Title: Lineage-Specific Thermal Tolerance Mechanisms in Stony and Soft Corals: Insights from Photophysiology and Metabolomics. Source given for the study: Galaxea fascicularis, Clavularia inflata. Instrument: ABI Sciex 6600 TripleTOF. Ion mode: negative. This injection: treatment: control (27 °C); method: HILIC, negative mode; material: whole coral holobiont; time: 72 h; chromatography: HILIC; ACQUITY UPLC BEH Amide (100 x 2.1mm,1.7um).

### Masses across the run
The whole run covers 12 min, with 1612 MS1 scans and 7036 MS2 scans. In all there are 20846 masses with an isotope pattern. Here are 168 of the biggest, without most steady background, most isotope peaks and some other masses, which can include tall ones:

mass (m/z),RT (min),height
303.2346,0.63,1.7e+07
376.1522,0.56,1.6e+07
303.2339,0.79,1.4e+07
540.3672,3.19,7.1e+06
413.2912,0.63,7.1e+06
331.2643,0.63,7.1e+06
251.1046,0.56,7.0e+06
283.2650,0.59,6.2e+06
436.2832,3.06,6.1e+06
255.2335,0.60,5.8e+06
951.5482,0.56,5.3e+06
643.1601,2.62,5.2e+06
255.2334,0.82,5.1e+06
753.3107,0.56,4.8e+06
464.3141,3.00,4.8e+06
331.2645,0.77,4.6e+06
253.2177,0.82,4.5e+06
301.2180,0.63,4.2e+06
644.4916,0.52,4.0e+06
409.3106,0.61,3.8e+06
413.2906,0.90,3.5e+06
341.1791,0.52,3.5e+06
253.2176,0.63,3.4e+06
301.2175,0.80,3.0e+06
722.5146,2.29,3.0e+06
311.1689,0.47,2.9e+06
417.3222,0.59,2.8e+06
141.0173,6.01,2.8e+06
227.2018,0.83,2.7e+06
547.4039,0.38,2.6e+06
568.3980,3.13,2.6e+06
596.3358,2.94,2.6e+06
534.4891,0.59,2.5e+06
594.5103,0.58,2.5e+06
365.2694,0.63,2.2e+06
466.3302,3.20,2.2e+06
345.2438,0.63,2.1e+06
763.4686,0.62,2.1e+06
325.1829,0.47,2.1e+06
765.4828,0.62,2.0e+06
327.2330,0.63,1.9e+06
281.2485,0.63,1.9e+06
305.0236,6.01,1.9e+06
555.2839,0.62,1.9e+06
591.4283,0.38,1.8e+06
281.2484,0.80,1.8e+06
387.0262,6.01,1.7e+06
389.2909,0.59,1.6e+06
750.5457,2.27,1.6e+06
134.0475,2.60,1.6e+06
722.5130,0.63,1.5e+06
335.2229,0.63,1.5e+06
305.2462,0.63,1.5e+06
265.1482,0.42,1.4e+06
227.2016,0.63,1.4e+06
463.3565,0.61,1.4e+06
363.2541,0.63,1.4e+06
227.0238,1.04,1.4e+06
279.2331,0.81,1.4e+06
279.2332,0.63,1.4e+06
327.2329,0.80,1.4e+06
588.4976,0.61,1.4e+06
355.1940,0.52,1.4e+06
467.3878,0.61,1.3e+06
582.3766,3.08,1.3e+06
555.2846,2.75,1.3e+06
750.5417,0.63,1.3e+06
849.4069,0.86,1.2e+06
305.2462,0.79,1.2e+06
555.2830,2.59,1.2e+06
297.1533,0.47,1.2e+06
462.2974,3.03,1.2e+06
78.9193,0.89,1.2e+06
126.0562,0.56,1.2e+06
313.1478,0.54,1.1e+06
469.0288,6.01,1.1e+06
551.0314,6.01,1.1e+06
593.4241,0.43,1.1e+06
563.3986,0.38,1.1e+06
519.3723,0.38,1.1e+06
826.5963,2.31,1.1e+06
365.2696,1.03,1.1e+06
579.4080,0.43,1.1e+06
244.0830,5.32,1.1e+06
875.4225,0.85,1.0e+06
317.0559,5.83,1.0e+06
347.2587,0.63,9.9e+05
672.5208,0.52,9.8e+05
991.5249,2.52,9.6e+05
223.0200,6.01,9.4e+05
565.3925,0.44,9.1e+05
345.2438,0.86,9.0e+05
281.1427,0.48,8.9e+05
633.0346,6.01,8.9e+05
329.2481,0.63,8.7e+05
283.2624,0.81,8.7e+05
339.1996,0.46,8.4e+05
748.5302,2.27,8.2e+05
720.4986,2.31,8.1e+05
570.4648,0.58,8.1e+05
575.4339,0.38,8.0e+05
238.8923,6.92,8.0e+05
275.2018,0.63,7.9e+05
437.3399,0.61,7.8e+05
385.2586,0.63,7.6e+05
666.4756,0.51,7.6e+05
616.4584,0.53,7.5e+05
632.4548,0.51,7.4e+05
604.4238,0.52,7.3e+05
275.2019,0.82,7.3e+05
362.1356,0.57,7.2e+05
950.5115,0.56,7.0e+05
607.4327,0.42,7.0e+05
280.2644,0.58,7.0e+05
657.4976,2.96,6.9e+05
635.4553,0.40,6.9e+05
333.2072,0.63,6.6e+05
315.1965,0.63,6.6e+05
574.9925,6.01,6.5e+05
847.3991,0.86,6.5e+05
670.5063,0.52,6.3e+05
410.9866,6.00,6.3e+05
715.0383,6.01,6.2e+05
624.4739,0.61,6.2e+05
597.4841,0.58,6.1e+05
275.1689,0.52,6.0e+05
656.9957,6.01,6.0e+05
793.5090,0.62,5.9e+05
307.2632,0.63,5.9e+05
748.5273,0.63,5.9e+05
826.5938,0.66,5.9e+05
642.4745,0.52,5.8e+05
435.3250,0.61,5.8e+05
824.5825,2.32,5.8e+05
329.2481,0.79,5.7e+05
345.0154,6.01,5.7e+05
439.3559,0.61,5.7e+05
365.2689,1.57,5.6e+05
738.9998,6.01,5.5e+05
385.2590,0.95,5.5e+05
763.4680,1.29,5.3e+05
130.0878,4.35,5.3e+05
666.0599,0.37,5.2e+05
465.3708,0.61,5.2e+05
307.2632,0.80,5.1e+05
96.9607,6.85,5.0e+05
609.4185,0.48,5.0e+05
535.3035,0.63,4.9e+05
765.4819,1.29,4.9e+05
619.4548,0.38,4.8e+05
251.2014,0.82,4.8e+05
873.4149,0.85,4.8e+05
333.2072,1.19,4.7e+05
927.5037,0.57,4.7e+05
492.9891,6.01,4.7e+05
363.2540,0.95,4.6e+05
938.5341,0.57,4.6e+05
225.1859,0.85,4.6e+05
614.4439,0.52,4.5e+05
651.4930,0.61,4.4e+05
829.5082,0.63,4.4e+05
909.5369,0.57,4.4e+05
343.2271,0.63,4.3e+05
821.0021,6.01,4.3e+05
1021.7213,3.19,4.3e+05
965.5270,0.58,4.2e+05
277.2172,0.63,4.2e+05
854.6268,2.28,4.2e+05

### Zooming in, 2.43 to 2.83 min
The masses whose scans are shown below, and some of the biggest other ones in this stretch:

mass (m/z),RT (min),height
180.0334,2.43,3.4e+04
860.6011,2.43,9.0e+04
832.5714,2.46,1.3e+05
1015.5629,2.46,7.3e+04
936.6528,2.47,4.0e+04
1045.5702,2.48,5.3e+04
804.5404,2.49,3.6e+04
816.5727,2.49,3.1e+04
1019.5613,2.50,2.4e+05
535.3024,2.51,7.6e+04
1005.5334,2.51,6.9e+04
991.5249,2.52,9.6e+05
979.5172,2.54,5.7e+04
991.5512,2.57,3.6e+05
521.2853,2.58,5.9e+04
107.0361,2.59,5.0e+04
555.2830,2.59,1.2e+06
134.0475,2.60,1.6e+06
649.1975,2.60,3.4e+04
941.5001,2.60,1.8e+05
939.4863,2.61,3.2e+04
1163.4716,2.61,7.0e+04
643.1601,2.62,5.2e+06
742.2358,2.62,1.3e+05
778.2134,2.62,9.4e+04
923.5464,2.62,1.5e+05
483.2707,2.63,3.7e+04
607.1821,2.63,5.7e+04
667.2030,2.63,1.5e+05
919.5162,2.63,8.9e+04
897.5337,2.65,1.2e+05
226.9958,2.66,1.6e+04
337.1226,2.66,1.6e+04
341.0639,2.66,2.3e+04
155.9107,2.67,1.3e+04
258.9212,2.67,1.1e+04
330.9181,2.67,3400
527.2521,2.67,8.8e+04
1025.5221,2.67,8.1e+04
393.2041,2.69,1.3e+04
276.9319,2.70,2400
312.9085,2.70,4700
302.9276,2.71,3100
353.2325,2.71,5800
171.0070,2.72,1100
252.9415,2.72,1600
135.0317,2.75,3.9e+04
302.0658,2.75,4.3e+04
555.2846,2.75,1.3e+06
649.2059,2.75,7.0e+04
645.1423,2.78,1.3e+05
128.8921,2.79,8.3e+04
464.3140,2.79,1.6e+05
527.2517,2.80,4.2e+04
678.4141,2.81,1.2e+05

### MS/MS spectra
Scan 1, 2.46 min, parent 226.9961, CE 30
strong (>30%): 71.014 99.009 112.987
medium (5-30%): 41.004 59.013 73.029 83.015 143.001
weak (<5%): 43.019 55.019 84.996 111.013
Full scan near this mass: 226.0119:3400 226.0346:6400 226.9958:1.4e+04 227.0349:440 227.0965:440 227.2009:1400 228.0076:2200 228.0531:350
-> Ion formula probably C6H8ClO7-.
Peaks: 71.014 C3H3O2-; 73.029 C3H5O2-; 83.015 C4H3O2-; 99.009 C4H3O3-; 112.987 C4HO4-
Structure candidates for C6H8O7 [M+Cl]-, most likely first: 5-[(1S)-1,2-dihydroxyethyl]-3,4,5-trihydroxyfuran-2-one, O=C1OC(O)(C(O)CO)C(O)=C1O 9%; O=C1OC(C(O)CO)C(O)=C1OO 6%; other 85%

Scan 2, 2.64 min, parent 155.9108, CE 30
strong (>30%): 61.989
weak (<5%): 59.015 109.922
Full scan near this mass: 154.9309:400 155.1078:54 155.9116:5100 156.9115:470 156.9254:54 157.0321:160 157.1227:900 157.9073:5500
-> Reads as inorganic or metal-containing ion. A better scan would help confirm this.

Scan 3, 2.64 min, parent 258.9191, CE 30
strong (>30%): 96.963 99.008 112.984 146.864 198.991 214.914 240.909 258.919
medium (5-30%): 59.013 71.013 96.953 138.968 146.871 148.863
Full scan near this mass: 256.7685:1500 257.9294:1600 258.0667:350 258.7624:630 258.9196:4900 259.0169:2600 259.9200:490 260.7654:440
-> Reads as inorganic or metal-containing ion. A better scan would help confirm this.

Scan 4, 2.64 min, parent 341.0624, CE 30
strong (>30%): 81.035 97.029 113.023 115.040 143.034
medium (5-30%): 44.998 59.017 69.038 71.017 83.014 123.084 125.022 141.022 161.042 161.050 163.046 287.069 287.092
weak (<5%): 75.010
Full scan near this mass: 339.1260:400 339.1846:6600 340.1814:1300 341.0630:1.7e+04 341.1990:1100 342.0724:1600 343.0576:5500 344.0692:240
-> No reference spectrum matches. Formula: undetermined. By mass alone: 115.040 C5H7O3-, 83.014 C4H3O2-, 81.035 C5H5O-.

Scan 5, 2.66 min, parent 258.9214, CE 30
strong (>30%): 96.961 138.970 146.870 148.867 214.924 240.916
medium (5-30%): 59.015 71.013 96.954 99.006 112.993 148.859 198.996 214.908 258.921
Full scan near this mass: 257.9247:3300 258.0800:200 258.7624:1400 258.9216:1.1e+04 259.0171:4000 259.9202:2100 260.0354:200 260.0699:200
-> Reads as inorganic or metal-containing ion.

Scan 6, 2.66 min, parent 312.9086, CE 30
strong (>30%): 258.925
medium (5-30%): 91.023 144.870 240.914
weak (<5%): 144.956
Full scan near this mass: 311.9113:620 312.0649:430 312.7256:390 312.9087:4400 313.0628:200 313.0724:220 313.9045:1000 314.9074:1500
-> Reads as inorganic or metal-containing ion. A better scan would help confirm this.

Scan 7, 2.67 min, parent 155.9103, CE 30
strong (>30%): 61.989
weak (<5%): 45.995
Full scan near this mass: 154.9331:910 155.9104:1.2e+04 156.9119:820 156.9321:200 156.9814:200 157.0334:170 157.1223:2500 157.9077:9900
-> Reads as inorganic or metal-containing ion. A better scan would help confirm this.

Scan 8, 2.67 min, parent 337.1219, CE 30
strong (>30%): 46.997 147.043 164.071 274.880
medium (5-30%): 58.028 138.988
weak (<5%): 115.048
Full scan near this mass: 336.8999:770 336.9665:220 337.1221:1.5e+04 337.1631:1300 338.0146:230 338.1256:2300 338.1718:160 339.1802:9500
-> Ion formula probably C16H21N2O4S-. A better scan would help confirm this.

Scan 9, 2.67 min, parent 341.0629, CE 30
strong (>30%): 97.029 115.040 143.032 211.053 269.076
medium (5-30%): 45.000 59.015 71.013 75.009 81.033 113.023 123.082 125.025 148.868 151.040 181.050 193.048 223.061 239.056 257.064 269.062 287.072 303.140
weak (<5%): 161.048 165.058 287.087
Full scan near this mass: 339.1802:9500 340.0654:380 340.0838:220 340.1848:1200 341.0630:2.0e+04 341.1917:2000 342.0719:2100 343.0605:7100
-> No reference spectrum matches. Formula: undetermined. By mass alone: 125.025 C6H5O3-, 123.082 C8H11O-, 115.040 C5H7O3-, 75.009 C2H3O3-, 71.013 C3H3O2-, 59.015 C2H3O2-.

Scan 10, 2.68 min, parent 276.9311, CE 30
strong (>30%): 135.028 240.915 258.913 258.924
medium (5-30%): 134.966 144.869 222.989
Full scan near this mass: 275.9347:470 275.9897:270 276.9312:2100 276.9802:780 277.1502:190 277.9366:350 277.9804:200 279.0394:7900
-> Reads as inorganic or metal-containing ion.

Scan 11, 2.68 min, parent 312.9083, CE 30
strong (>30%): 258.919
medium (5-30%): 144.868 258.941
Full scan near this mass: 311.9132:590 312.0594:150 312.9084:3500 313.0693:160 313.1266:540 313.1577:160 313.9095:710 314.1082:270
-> Reads as inorganic or metal-containing ion.

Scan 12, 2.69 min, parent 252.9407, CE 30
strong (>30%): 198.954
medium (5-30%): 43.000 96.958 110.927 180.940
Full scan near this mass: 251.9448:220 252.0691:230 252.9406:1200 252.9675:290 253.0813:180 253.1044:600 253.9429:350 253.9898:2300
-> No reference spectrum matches. Formula: undetermined. The spectrum may be mixed.

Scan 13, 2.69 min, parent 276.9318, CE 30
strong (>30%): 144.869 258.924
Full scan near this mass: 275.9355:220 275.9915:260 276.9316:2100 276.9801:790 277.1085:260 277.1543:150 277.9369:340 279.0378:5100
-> Reads as inorganic or metal-containing ion.

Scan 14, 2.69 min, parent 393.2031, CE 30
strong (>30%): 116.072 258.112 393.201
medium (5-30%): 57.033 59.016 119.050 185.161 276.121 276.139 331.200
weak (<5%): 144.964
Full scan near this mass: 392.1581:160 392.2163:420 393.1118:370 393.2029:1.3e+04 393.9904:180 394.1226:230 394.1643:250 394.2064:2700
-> Likely formula C20H30N2O6 ([M-H]-, ion C20H29N2O6-).
Peaks: 116.072 C5H10NO2-; 119.050 C8H7O-; 258.112 C12H18O6-•; 276.139 C19H18NO-; 393.201 precursor

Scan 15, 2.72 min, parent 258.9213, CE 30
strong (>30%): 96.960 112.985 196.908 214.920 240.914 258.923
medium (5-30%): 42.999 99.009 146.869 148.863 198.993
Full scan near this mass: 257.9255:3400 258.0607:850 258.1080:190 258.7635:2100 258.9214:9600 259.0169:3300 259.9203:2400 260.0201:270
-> Reads as inorganic or metal-containing ion. A better scan would help confirm this.

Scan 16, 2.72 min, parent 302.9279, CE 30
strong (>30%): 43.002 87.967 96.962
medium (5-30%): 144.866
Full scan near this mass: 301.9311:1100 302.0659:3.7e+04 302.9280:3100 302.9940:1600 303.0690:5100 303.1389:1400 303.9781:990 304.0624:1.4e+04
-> Reads as inorganic or metal-containing ion. The spectrum may be mixed.

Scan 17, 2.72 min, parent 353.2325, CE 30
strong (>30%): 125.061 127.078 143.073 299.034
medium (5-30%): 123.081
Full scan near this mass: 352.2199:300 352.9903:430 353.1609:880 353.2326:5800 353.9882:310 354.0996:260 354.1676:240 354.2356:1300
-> Ion formula probably C20H33O5-. A better scan would help confirm this.

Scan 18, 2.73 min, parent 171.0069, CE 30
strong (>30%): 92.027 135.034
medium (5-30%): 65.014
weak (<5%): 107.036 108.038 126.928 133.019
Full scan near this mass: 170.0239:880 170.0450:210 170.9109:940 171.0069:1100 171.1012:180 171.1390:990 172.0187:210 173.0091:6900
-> Ion formula probably C5H4ClN4O-. Another ion of the same compound would help confirm this. The spectrum may be mixed.

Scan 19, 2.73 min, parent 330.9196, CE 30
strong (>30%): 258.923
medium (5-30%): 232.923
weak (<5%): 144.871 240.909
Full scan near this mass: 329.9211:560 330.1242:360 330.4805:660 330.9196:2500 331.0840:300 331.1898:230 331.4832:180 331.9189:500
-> Reads as metal adduct ion.

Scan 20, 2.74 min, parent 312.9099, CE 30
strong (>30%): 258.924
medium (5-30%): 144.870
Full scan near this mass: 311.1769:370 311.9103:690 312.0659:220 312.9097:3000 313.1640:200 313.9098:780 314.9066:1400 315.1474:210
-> Reads as inorganic or metal-containing ion. A better scan would help confirm this.

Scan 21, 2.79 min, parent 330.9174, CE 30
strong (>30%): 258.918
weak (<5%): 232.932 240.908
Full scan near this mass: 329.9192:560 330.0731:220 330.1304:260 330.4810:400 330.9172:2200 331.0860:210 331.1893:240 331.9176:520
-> Reads as metal adduct ion.

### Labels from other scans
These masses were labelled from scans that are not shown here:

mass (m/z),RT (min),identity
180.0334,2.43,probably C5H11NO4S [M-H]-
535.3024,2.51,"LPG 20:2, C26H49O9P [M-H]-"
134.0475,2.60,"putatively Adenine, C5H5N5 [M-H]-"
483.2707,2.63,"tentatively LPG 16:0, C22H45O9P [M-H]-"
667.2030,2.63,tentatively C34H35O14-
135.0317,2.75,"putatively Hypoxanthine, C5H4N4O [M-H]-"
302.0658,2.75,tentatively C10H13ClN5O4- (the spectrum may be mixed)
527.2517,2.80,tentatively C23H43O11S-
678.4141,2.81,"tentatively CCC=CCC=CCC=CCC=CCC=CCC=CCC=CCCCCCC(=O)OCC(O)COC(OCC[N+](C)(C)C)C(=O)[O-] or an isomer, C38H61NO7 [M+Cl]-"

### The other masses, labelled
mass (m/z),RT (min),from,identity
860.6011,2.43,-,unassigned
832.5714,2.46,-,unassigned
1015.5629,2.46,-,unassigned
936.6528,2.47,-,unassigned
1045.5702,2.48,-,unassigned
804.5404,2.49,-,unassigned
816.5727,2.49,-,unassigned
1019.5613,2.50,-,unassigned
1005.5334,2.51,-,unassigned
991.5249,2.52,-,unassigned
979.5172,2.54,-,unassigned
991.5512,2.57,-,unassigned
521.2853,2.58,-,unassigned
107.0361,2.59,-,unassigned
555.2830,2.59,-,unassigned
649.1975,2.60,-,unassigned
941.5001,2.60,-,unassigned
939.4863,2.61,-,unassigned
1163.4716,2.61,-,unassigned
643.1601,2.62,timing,probably [M+Cl]- of the molecule that gives 667.2030 (tentatively C32H32O12)
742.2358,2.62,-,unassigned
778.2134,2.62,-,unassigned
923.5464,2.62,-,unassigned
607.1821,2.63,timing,probably [M-H]- of the molecule that gives 667.2030 (tentatively C32H32O12)
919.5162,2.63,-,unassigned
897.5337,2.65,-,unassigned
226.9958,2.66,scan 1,tentatively C6H8ClO7-
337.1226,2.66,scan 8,tentatively C16H21N2O4S-
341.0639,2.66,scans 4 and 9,unassigned
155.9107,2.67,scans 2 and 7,probably an inorganic or metal-containing ion
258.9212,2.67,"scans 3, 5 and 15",probably an inorganic or metal-containing ion
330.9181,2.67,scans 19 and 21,probably a metal adduct ion
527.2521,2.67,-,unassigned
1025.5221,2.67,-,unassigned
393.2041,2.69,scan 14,probably C20H30N2O6 [M-H]-
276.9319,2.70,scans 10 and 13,probably an inorganic or metal-containing ion
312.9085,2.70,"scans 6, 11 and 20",probably an inorganic or metal-containing ion
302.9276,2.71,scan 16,probably an inorganic or metal-containing ion
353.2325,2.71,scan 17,tentatively C20H33O5-
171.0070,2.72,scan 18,tentatively C5H4ClN4O- (the spectrum may be mixed)
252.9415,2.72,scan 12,unassigned
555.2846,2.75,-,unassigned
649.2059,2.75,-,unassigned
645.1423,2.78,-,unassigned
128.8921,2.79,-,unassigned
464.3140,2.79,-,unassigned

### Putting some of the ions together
- At 2.63 min, 3 masses probably come from one molecule, C32H32O12: 667.2030 [M+CH3COO]-, 607.1821 [M-H]- and 643.1601 [M+Cl]-.